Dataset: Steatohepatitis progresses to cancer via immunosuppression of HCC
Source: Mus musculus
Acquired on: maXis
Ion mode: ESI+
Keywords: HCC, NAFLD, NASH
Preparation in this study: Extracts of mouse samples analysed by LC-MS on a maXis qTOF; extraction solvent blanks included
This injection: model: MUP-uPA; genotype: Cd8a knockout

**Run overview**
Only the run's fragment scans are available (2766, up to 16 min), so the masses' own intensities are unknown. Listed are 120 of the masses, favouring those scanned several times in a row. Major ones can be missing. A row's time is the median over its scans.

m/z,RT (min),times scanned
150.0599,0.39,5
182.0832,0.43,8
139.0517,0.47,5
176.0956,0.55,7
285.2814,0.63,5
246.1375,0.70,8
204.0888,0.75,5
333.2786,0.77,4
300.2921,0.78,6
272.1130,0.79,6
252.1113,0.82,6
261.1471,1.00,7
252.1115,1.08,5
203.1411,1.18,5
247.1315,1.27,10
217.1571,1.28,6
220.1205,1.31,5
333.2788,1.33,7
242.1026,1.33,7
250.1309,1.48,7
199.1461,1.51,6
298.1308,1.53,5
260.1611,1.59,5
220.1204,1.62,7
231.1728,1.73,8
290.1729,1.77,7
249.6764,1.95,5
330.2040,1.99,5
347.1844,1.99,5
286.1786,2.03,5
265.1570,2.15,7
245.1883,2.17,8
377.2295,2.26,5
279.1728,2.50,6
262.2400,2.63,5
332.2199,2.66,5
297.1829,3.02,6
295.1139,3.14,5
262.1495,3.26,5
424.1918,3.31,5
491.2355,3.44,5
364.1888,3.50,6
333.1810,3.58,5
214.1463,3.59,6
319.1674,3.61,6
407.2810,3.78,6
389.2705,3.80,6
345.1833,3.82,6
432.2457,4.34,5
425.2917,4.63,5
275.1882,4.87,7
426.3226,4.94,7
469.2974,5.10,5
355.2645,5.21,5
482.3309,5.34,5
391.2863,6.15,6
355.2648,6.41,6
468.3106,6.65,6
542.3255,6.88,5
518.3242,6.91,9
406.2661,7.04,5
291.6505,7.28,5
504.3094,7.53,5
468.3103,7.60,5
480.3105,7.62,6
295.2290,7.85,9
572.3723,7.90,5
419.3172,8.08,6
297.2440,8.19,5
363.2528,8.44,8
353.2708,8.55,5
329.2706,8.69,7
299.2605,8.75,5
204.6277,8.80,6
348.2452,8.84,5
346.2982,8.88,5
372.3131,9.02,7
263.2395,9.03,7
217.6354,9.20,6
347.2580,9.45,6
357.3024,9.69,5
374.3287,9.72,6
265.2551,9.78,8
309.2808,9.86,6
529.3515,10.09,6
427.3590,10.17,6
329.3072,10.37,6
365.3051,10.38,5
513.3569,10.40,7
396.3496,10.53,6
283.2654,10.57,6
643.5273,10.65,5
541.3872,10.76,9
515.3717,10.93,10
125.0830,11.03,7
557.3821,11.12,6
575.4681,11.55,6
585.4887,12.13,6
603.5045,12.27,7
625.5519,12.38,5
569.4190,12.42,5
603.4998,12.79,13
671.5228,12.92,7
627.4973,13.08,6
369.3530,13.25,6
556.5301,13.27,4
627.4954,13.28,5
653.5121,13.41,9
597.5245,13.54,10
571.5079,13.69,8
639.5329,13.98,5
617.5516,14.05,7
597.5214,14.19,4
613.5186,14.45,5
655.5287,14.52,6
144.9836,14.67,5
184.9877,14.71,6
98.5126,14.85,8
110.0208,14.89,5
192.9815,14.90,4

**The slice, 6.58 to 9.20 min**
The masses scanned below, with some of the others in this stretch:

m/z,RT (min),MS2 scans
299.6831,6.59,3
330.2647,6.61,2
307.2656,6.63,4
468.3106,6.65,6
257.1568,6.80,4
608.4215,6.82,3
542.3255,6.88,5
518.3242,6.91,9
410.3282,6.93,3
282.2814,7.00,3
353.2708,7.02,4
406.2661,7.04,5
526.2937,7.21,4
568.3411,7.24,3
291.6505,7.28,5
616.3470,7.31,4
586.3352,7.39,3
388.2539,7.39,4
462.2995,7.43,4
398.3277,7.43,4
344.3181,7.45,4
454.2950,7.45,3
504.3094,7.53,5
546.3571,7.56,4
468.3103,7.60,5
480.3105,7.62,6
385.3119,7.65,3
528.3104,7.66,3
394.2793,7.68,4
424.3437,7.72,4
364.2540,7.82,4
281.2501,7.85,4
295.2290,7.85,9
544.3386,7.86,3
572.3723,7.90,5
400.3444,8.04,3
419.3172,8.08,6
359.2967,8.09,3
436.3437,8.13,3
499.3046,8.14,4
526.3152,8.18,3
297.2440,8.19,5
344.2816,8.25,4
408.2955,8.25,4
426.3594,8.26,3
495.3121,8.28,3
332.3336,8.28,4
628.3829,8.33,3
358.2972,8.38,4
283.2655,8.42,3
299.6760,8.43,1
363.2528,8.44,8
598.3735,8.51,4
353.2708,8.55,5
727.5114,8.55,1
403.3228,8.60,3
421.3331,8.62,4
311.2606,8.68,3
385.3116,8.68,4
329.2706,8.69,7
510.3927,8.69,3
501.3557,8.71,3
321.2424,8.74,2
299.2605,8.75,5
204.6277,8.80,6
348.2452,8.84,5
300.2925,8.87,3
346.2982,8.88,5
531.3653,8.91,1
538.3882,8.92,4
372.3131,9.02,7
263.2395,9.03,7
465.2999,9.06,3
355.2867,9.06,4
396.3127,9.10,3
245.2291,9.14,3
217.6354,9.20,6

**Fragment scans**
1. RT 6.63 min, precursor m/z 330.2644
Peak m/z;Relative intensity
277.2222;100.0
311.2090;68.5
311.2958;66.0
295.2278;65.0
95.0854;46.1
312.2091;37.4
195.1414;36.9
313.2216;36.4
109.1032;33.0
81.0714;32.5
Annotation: Tentative composition C18H36NO4+.

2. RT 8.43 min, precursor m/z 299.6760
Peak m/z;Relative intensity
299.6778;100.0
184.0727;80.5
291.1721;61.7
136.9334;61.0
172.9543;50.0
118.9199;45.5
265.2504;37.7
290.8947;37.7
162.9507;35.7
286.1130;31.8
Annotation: Not annotated.

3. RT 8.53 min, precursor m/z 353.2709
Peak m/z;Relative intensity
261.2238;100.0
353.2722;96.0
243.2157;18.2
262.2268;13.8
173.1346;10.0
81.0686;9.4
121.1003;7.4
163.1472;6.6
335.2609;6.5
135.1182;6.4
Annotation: Ion formula C21H37O4+; adduct and structure open. Estimated probability 0.99.
Peak formulas, by exact mass: 353.2722 C21H37O4+ (precursor) | 335.2609 C21H35O3+ (loss of H2O) | 261.2238 C18H29O+ (loss of C3H8O3) | 173.1346 C13H17+ | 135.1182 C10H15+ | 121.1003 C9H13+ | 81.0686 C6H9+

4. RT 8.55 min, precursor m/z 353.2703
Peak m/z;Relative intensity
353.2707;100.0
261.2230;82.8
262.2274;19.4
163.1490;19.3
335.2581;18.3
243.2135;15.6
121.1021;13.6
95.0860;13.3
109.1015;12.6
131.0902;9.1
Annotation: Ion formula C21H37O4+; adduct and structure open. Estimated probability 1.00. Class: Fatty Acyls.
Peak formulas, by exact mass: 353.2707 C21H37O4+ (precursor) | 335.2581 C21H35O3+ (loss of H2O) | 261.2230 C18H29O+ (loss of C3H8O3) | 243.2135 C18H27+ | 163.1490 C12H19+ (loss of C9H18O4) | 121.1021 C9H13+ | 109.1015 C8H13+ | 95.0860 C7H11+

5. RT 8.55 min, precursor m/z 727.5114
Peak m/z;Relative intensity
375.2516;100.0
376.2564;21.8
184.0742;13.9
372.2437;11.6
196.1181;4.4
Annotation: Tentative composition C42H72NaO8+. Estimated probability 0.86.

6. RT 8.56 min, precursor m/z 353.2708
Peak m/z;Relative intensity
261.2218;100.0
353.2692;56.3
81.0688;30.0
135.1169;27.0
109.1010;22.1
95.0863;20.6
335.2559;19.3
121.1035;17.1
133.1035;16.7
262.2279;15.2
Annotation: Ion formula C21H37O4+; adduct and structure open. Estimated probability 1.00.
Peak formulas, by exact mass: 353.2692 C21H37O4+ (precursor) | 261.2218 C18H29O+ (loss of C3H8O3) | 135.1169 C10H15+ | 133.1035 C10H13+ | 121.1035 C9H13+ | 109.1010 C8H13+ | 95.0863 C7H11+ | 81.0688 C6H9+

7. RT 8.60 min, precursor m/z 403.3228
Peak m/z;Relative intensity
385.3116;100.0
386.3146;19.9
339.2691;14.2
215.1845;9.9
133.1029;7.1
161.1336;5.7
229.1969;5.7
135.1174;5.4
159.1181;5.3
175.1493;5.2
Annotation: Ion formula C26H43O3+; adduct and structure open. Estimated probability 1.00. Class: Steroids and steroid derivatives.
Peak formulas, by exact mass: 385.3116 C26H41O2+ (loss of H2O) | 339.2691 C24H35O+ | 229.1969 C17H25+ (loss of C9H18O3) | 175.1493 C13H19+ | 161.1336 C12H17+ | 159.1181 C12H15+ | 135.1174 C10H15+ | 133.1029 C10H13+

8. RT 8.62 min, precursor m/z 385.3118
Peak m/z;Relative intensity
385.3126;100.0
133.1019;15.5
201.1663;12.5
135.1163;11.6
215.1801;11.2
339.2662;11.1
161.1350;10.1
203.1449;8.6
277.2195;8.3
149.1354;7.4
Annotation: Ion formula C26H41O2+; adduct and structure open. Estimated probability 0.91. Class: Steroids and steroid derivatives.
Ranked candidates for C26H44O4 [M+H-2H2O]+: Obeticholic acid, CCC1C(O)C2C3CCC(C(C)CCC(=O)O)C3(C)CCC2C2(C)CCC(O)CC12 (0.10) | CC(CC(C)C1CCC2C3C(O)C(C)C4CC(O)CCC4(C)C3CCC12C)C(=O)O (0.07) | CCC1C(O)C2C3CCC(C(C)CCC(=O)O)C3C(C)CC2C2(C)CCC(O)CC12 (0.06) | none of these (0.77)
Peak formulas, by exact mass: 385.3126 C26H41O2+ (precursor) | 277.2195 C18H29O2+ (loss of C8H12) | 215.1801 C16H23+ (loss of C10H18O2) | 203.1449 C14H19O+ (loss of C12H22O) | 201.1663 C15H21+ (loss of C11H20O2) | 161.1350 C12H17+ | 149.1354 C11H17+ | 135.1163 C10H15+ | 133.1019 C10H13+

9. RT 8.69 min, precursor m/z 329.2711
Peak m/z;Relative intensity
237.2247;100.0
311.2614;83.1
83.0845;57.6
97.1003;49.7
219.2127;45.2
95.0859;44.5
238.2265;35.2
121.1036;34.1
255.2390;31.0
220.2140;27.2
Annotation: Ion formula C19H37O4+; adduct and structure open. Estimated probability 0.97.
Peak formulas, by exact mass: 311.2614 C19H35O3+ (loss of H2O) | 237.2247 C16H29O+ (loss of C3H8O3) | 219.2127 C16H27+ | 121.1036 C9H13+ | 97.1003 C7H13+ | 95.0859 C7H11+ | 83.0845 C6H11+

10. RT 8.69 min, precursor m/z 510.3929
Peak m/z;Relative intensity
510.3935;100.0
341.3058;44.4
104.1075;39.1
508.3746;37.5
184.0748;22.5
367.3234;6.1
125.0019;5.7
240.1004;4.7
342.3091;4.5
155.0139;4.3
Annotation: Tentatively the lipid LPC O-18:0 (C26H56NO6P, [M+H]+). Estimated probability 0.60.
Peak formulas, by exact mass: 510.3935 C26H57NO6P+ (precursor) | 367.3234 C23H43O3+ | 341.3058 C21H41O3+ | 240.1004 C8H19NO5P+ | 184.0748 C5H15NO4P+ | 125.0019 C2H6O4P+ | 104.1075 C5H14NO+

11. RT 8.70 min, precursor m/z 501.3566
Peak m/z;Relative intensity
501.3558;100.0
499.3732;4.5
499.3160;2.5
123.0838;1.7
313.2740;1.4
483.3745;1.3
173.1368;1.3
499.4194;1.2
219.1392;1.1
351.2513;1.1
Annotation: Tentative composition C29H50NaO5+. This ion alone may not settle the call.

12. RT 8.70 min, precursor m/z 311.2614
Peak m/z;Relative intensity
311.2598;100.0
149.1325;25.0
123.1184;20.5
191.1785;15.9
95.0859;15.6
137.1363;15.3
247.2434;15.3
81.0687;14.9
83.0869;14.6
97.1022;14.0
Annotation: Tentative composition C19H35O3+.

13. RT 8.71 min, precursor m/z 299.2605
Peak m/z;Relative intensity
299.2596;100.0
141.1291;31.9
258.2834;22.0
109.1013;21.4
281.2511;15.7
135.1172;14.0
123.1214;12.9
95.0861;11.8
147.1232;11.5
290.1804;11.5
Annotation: Tentative composition C18H35O3+.

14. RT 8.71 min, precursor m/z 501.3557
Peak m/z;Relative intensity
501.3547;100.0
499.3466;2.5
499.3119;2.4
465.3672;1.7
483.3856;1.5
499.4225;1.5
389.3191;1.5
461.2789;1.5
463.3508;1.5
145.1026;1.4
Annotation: Ion formula C29H50NaO5+; adduct and structure open. This ion alone may not settle the call.

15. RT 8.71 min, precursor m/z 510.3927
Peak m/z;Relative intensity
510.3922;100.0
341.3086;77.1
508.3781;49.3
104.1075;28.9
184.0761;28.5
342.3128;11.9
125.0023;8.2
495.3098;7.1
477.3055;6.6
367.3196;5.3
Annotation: Tentatively the lipid LPC O-18:0 (C26H56NO6P, [M+H]+). Estimated probability 0.59.
Peak formulas, by exact mass: 510.3922 C26H57NO6P+ (precursor) | 341.3086 C21H41O3+ | 125.0023 C2H6O4P+ | 104.1075 C5H14NO+

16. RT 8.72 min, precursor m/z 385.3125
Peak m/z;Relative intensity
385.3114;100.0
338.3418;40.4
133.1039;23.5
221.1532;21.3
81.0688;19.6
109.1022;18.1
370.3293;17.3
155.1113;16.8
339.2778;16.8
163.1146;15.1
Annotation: Tentative composition C26H41O2+. A better scan would help confirm this.

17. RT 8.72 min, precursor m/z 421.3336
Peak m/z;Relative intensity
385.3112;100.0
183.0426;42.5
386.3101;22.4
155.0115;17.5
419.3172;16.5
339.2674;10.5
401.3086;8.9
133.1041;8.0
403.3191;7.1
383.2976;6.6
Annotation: C26H45O4+; most likely C26H44O4 as [M+H]+. No structure assigned. Estimated probability 0.89. Class: Steroids and steroid derivatives.
Ranked candidates for C26H44O4 [M+H]+: Obeticholic acid, CCC1C(O)C2C3CCC(C(C)CCC(=O)O)C3(C)CCC2C2(C)CCC(O)CC12 (0.17) | CCOC(=O)CCC(C)C1CCC2C3CCC4CC(O)CCC4(C)C3CC(O)C12C (0.13) | COC(=O)CCC(C)C1CCC2C3C(C)CC4CC(O)CCC4(C)C3CC(O)C12C (0.07) | CC(CC(C)C1CCC2C3C(O)C(C)C4CC(O)CCC4(C)C3CCC12C)C(=O)O (0.05) | COC(=O)CCC(C)C1CCC2C3C(CCC12C)C1(C)CCC(O)CC1CC3(C)O (0.05) | none of these (0.53)
Peak formulas, by exact mass: 403.3191 C26H43O3+ (loss of H2O) | 385.3112 C26H41O2+ (loss of 2 H2O) | 339.2674 C24H35O+ | 133.1041 C10H13+

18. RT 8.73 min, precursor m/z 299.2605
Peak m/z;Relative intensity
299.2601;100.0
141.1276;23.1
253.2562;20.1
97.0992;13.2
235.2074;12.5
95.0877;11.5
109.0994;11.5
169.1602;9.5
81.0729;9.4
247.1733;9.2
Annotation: Tentative composition C18H35O3+.

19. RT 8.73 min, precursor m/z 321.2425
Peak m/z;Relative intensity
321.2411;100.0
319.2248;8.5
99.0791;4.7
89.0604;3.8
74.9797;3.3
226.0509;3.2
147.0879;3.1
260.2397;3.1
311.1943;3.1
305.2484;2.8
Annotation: Tentative composition C20H33O3+. A better scan would help confirm this.

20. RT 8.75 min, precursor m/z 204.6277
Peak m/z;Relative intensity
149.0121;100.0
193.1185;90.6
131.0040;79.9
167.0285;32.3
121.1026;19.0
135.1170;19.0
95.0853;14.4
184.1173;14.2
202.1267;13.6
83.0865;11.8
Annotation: No confident match or formula.

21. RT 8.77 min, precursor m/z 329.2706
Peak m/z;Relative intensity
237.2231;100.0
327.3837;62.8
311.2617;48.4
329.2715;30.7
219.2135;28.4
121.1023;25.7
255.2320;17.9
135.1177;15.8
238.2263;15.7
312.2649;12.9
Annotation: Likely the lipid MG 16:1 (C19H36O4, [M+H]+). Estimated probability 0.77.
Peak formulas, by exact mass: 329.2715 C19H37O4+ (precursor) | 311.2617 C19H35O3+ (loss of H2O) | 255.2320 C16H31O2+ (loss of C3H6O2) | 237.2231 C16H29O+ (loss of C3H8O3) | 219.2135 C16H27+ | 135.1177 C10H15+ | 121.1023 C9H13+

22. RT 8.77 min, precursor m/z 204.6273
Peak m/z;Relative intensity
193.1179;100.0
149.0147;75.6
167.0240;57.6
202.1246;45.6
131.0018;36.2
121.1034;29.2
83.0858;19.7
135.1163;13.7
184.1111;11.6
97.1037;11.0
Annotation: Not annotated.

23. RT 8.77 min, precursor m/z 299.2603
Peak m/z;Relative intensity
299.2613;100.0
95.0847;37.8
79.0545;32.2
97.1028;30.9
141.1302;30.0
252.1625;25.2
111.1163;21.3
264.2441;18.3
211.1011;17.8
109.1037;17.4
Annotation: Tentative composition C18H35O3+.

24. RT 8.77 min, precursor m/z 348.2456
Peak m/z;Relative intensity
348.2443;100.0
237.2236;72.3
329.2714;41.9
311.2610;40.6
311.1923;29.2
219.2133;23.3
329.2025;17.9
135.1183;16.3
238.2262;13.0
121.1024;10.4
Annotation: Fragments with one fitting formula: 135.1183 C10H15+.

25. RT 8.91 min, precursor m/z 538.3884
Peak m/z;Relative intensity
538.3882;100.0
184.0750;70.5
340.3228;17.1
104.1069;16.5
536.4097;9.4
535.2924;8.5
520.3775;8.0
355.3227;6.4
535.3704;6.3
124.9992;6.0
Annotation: lysophosphatidylcholine; LPC 19:0; C27H56NO7P; [M+H]+.
Peak formulas, by exact mass: 538.3882 C27H57NO7P+ (precursor) | 520.3775 C27H55NO6P+ (loss of H2O) | 355.3227 C22H43O3+ (loss of C5H14NO4P) | 340.3228 C21H42NO2+ (loss of C6H15O5P) | 124.9992 C2H6O4P+ | 104.1069 C5H14NO+

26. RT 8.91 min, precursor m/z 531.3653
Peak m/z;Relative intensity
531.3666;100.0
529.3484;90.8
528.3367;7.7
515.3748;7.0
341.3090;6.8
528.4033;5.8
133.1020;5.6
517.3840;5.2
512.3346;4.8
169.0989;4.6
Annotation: Tentative composition C30H52NaO6+. A better scan would help confirm this.

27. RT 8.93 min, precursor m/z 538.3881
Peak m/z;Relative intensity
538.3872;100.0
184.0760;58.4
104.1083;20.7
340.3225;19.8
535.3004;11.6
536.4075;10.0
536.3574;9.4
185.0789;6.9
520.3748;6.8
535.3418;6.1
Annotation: Fragments are those of a lysophosphatidylcholine. Mass fits LPC 19:0, C27H56NO7P, as [M+H]+. Branching and the place of the chain on the backbone are not determined.
Peak formulas, by exact mass: 538.3872 C27H57NO7P+ (precursor) | 520.3748 C27H55NO6P+ (loss of H2O) | 340.3225 C21H42NO2+ (loss of C6H15O5P) | 104.1083 C5H14NO+

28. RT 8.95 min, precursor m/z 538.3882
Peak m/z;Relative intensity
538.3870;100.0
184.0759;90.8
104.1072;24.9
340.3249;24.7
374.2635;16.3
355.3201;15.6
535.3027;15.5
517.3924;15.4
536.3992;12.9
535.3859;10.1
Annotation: Level 3: LPC 19:0 | C27H56NO7P | [M+H]+.
Peak formulas, by exact mass: 538.3870 C27H57NO7P+ (precursor) | 355.3201 C22H43O3+ (loss of C5H14NO4P) | 340.3249 C21H42NO2+ (loss of C6H15O5P) | 104.1072 C5H14NO+

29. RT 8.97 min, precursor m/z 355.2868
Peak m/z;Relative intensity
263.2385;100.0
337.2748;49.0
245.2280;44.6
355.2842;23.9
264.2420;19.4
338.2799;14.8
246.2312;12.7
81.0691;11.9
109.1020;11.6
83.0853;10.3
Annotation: Level 3: C21H38O4 | [M+H]+ | MG 18:2 or isomer.
Peak formulas, by exact mass: 355.2842 C21H39O4+ (precursor) | 337.2748 C21H37O3+ (loss of H2O) | 263.2385 C18H31O+ (loss of C3H8O3) | 245.2280 C18H29+ | 109.1020 C8H13+ | 83.0853 C6H11+ | 81.0691 C6H9+

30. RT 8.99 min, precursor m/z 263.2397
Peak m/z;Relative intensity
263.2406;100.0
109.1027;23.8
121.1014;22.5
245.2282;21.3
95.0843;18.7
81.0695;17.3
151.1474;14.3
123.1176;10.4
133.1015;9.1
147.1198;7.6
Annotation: Ion formula C18H31O+; adduct and structure open. Estimated probability 1.00. Class: Fatty Acyls. Possibly formed in the source.
Peak formulas, by exact mass: 263.2406 C18H31O+ (precursor) | 245.2282 C18H29+ (loss of H2O) | 151.1474 C11H19+ (loss of C7H12O) | 147.1198 C11H15+ (loss of C7H16O) | 133.1015 C10H13+ (loss of C8H18O) | 123.1176 C9H15+ (loss of C9H16O) | 121.1014 C9H13+ (loss of C9H18O) | 109.1027 C8H13+ (loss of C10H18O) | 81.0695 C6H9+ (loss of C12H22O)

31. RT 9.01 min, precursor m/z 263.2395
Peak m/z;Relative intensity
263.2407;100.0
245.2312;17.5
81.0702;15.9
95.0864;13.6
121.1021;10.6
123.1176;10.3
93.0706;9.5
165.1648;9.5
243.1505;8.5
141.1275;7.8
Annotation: Ion formula C18H31O+; adduct and structure open. Estimated probability 1.00. Class: Fatty Acyls. Possibly formed in the source.
Peak formulas, by exact mass: 263.2407 C18H31O+ (precursor) | 245.2312 C18H29+ (loss of H2O) | 165.1648 C12H21+ (loss of C6H10O) | 141.1275 C9H17O+ (loss of C9H14) | 123.1176 C9H15+ (loss of C9H16O) | 121.1021 C9H13+ (loss of C9H18O) | 95.0864 C7H11+ (loss of C11H20O) | 93.0706 C7H9+ (loss of C11H22O) | 81.0702 C6H9+ (loss of C12H22O)

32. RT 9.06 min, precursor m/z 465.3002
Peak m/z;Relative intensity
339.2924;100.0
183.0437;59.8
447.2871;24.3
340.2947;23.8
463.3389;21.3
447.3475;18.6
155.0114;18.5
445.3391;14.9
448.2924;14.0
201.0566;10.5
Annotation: C23H46O7P+; most likely C23H45O7P as [M+H]+. No structure assigned. Estimated probability 0.94.
Ranked candidates for C23H45O7P [M+H]+: CCCCCCCCC=CCCCCCCCC(=O)OCC(O)COP(=O)(O)OCC (0.50) | CCCCCCCCC=CCCCCCCCC(=O)OCC(O)COP(=O)(OC)OC (0.18) | none of these (0.32)
Peak formulas, by exact mass: 447.2871 C23H44O6P+ (loss of H2O) | 339.2924 C21H39O3+ (loss of C2H7O4P) | 155.0114 C3H8O5P+

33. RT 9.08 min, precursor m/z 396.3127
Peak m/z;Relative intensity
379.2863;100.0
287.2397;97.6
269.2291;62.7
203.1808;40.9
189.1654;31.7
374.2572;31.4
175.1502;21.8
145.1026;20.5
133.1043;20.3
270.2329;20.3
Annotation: C23H42NO4+; most likely C23H38O4 as [M+NH4]+. No structure assigned. Estimated probability 0.93.
Peak formulas, by exact mass: 379.2863 C23H39O4+ (loss of NH3) | 287.2397 C20H31O+ | 269.2291 C20H29+ | 203.1808 C15H23+ (loss of C8H19NO4) | 189.1654 C14H21+ | 175.1502 C13H19+ | 145.1026 C11H13+

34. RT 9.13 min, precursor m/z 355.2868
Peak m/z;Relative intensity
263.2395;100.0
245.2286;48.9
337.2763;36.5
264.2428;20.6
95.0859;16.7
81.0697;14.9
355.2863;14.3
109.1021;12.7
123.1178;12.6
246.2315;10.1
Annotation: C21H38O4, seen as [M+H]+: MG 18:2.
Peak formulas, by exact mass: 355.2863 C21H39O4+ (precursor) | 263.2395 C18H31O+ (loss of C3H8O3) | 245.2286 C18H29+ | 123.1178 C9H15+ | 109.1021 C8H13+ | 95.0859 C7H11+ | 81.0697 C6H9+

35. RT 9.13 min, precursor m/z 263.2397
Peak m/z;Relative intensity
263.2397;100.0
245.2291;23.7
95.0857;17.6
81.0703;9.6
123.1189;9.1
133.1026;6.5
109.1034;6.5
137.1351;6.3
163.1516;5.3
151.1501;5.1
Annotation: Ion formula C18H31O+; adduct and structure open. Estimated probability 1.00. Class: Fatty Acyls. Possibly formed in the source.
Peak formulas, by exact mass: 263.2397 C18H31O+ (precursor) | 245.2291 C18H29+ (loss of H2O) | 151.1501 C11H19+ (loss of C7H12O) | 137.1351 C10H17+ (loss of C8H14O) | 133.1026 C10H13+ (loss of C8H18O) | 123.1189 C9H15+ (loss of C9H16O) | 109.1034 C8H13+ (loss of C10H18O) | 95.0857 C7H11+ (loss of C11H20O) | 81.0703 C6H9+ (loss of C12H22O)

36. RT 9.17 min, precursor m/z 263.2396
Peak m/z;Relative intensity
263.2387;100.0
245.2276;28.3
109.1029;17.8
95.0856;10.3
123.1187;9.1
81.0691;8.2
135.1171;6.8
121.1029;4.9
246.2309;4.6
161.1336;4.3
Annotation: Ion formula C18H31O+; adduct and structure open. Estimated probability 1.00. Class: Fatty Acyls. Possibly formed in the source.
Peak formulas, by exact mass: 263.2387 C18H31O+ (precursor) | 245.2276 C18H29+ (loss of H2O) | 161.1336 C12H17+ (loss of C6H14O) | 135.1171 C10H15+ (loss of C8H16O) | 123.1187 C9H15+ (loss of C9H16O) | 121.1029 C9H13+ (loss of C9H18O) | 109.1029 C8H13+ (loss of C10H18O) | 95.0856 C7H11+ (loss of C11H20O) | 81.0691 C6H9+ (loss of C12H22O)

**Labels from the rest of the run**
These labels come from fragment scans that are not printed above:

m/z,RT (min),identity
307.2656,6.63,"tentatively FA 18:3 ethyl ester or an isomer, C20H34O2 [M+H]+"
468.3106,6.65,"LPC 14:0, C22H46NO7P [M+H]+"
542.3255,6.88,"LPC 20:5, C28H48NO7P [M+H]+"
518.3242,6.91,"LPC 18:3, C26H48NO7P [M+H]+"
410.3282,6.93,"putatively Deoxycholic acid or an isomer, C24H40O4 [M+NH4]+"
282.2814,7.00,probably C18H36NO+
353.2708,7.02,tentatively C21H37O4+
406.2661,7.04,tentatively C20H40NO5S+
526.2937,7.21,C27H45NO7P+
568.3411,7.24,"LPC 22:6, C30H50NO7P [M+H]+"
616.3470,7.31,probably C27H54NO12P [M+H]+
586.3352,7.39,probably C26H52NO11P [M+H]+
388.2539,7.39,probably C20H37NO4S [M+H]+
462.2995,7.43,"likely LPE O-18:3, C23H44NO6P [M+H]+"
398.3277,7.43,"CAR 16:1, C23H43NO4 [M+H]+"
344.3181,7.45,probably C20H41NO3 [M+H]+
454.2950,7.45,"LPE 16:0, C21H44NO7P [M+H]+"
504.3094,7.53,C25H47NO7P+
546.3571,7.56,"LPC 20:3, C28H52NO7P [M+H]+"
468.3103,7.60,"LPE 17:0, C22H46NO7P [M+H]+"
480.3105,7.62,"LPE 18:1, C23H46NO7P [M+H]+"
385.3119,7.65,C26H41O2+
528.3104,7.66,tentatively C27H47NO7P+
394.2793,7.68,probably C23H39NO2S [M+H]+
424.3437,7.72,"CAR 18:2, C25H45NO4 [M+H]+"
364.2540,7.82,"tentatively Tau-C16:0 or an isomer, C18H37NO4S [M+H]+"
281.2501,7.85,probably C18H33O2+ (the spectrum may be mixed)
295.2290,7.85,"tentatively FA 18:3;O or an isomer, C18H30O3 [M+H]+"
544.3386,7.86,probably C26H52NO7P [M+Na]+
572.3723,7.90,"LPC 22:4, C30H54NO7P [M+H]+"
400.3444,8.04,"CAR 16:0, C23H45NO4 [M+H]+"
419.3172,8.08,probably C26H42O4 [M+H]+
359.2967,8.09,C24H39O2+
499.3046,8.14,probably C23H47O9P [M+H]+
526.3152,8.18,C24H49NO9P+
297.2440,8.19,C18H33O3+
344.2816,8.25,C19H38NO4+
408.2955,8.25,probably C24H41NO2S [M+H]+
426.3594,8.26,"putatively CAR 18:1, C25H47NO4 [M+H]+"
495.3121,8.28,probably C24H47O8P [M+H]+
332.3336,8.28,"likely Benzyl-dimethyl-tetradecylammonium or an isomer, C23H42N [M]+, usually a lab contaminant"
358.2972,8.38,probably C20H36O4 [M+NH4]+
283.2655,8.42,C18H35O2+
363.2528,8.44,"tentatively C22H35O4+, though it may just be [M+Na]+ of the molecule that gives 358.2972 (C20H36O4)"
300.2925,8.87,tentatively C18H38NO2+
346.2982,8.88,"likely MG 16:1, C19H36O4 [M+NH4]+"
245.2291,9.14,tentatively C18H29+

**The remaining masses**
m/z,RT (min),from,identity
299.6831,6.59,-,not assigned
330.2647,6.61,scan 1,tentatively C18H36NO4+
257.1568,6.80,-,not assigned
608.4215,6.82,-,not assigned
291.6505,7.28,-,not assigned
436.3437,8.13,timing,probably [M+NH4]+ of the molecule that gives 419.3172 (C26H42O4)
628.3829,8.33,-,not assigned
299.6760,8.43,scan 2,not assigned
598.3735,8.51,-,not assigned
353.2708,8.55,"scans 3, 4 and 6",C21H37O4+
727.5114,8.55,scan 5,tentatively C42H72NaO8+
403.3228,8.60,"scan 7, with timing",probably [M+H-H2O]+ of the molecule that gives 421.3331 (C26H44O4)
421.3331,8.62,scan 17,probably C26H44O4 [M+H]+
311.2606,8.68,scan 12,tentatively C19H35O3+
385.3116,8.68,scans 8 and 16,C26H41O2+
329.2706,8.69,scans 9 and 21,"likely MG 16:1, C19H36O4 [M+H]+"
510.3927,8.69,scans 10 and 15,"tentatively LPC O-18:0, C26H56NO6P [M+H]+"
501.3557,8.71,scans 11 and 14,tentatively C29H50NaO5+
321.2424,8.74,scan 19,tentatively C20H33O3+
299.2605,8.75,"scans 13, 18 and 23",tentatively C18H35O3+
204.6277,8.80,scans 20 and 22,not assigned
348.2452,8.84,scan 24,not assigned
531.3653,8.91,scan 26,tentatively C30H52NaO6+
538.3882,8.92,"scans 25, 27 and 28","LPC 19:0, C27H56NO7P [M+H]+"
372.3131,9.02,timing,probably [M+NH4]+ of the molecule that gives 355.2867 (putatively MG 18:2)
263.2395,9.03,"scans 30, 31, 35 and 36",C18H31O+
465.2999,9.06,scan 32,probably C23H45O7P [M+H]+
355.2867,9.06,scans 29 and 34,"putatively MG 18:2, C21H38O4 [M+H]+"
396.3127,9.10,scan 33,probably C23H38O4 [M+NH4]+
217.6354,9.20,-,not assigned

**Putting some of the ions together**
- At 8.08 min, 2 masses probably come from one molecule, C26H42O4: 419.3172 [M+H]+ and 436.3437 [M+NH4]+.
- At 8.62 min, 2 masses probably come from one molecule, C26H44O4: 421.3331 [M+H]+ and 403.3228 [M+H-H2O]+.
- At 9.06 min, 2 masses probably come from one molecule, putatively MG 18:2 (C21H38O4): 355.2867 [M+H]+ and 372.3131 [M+NH4]+.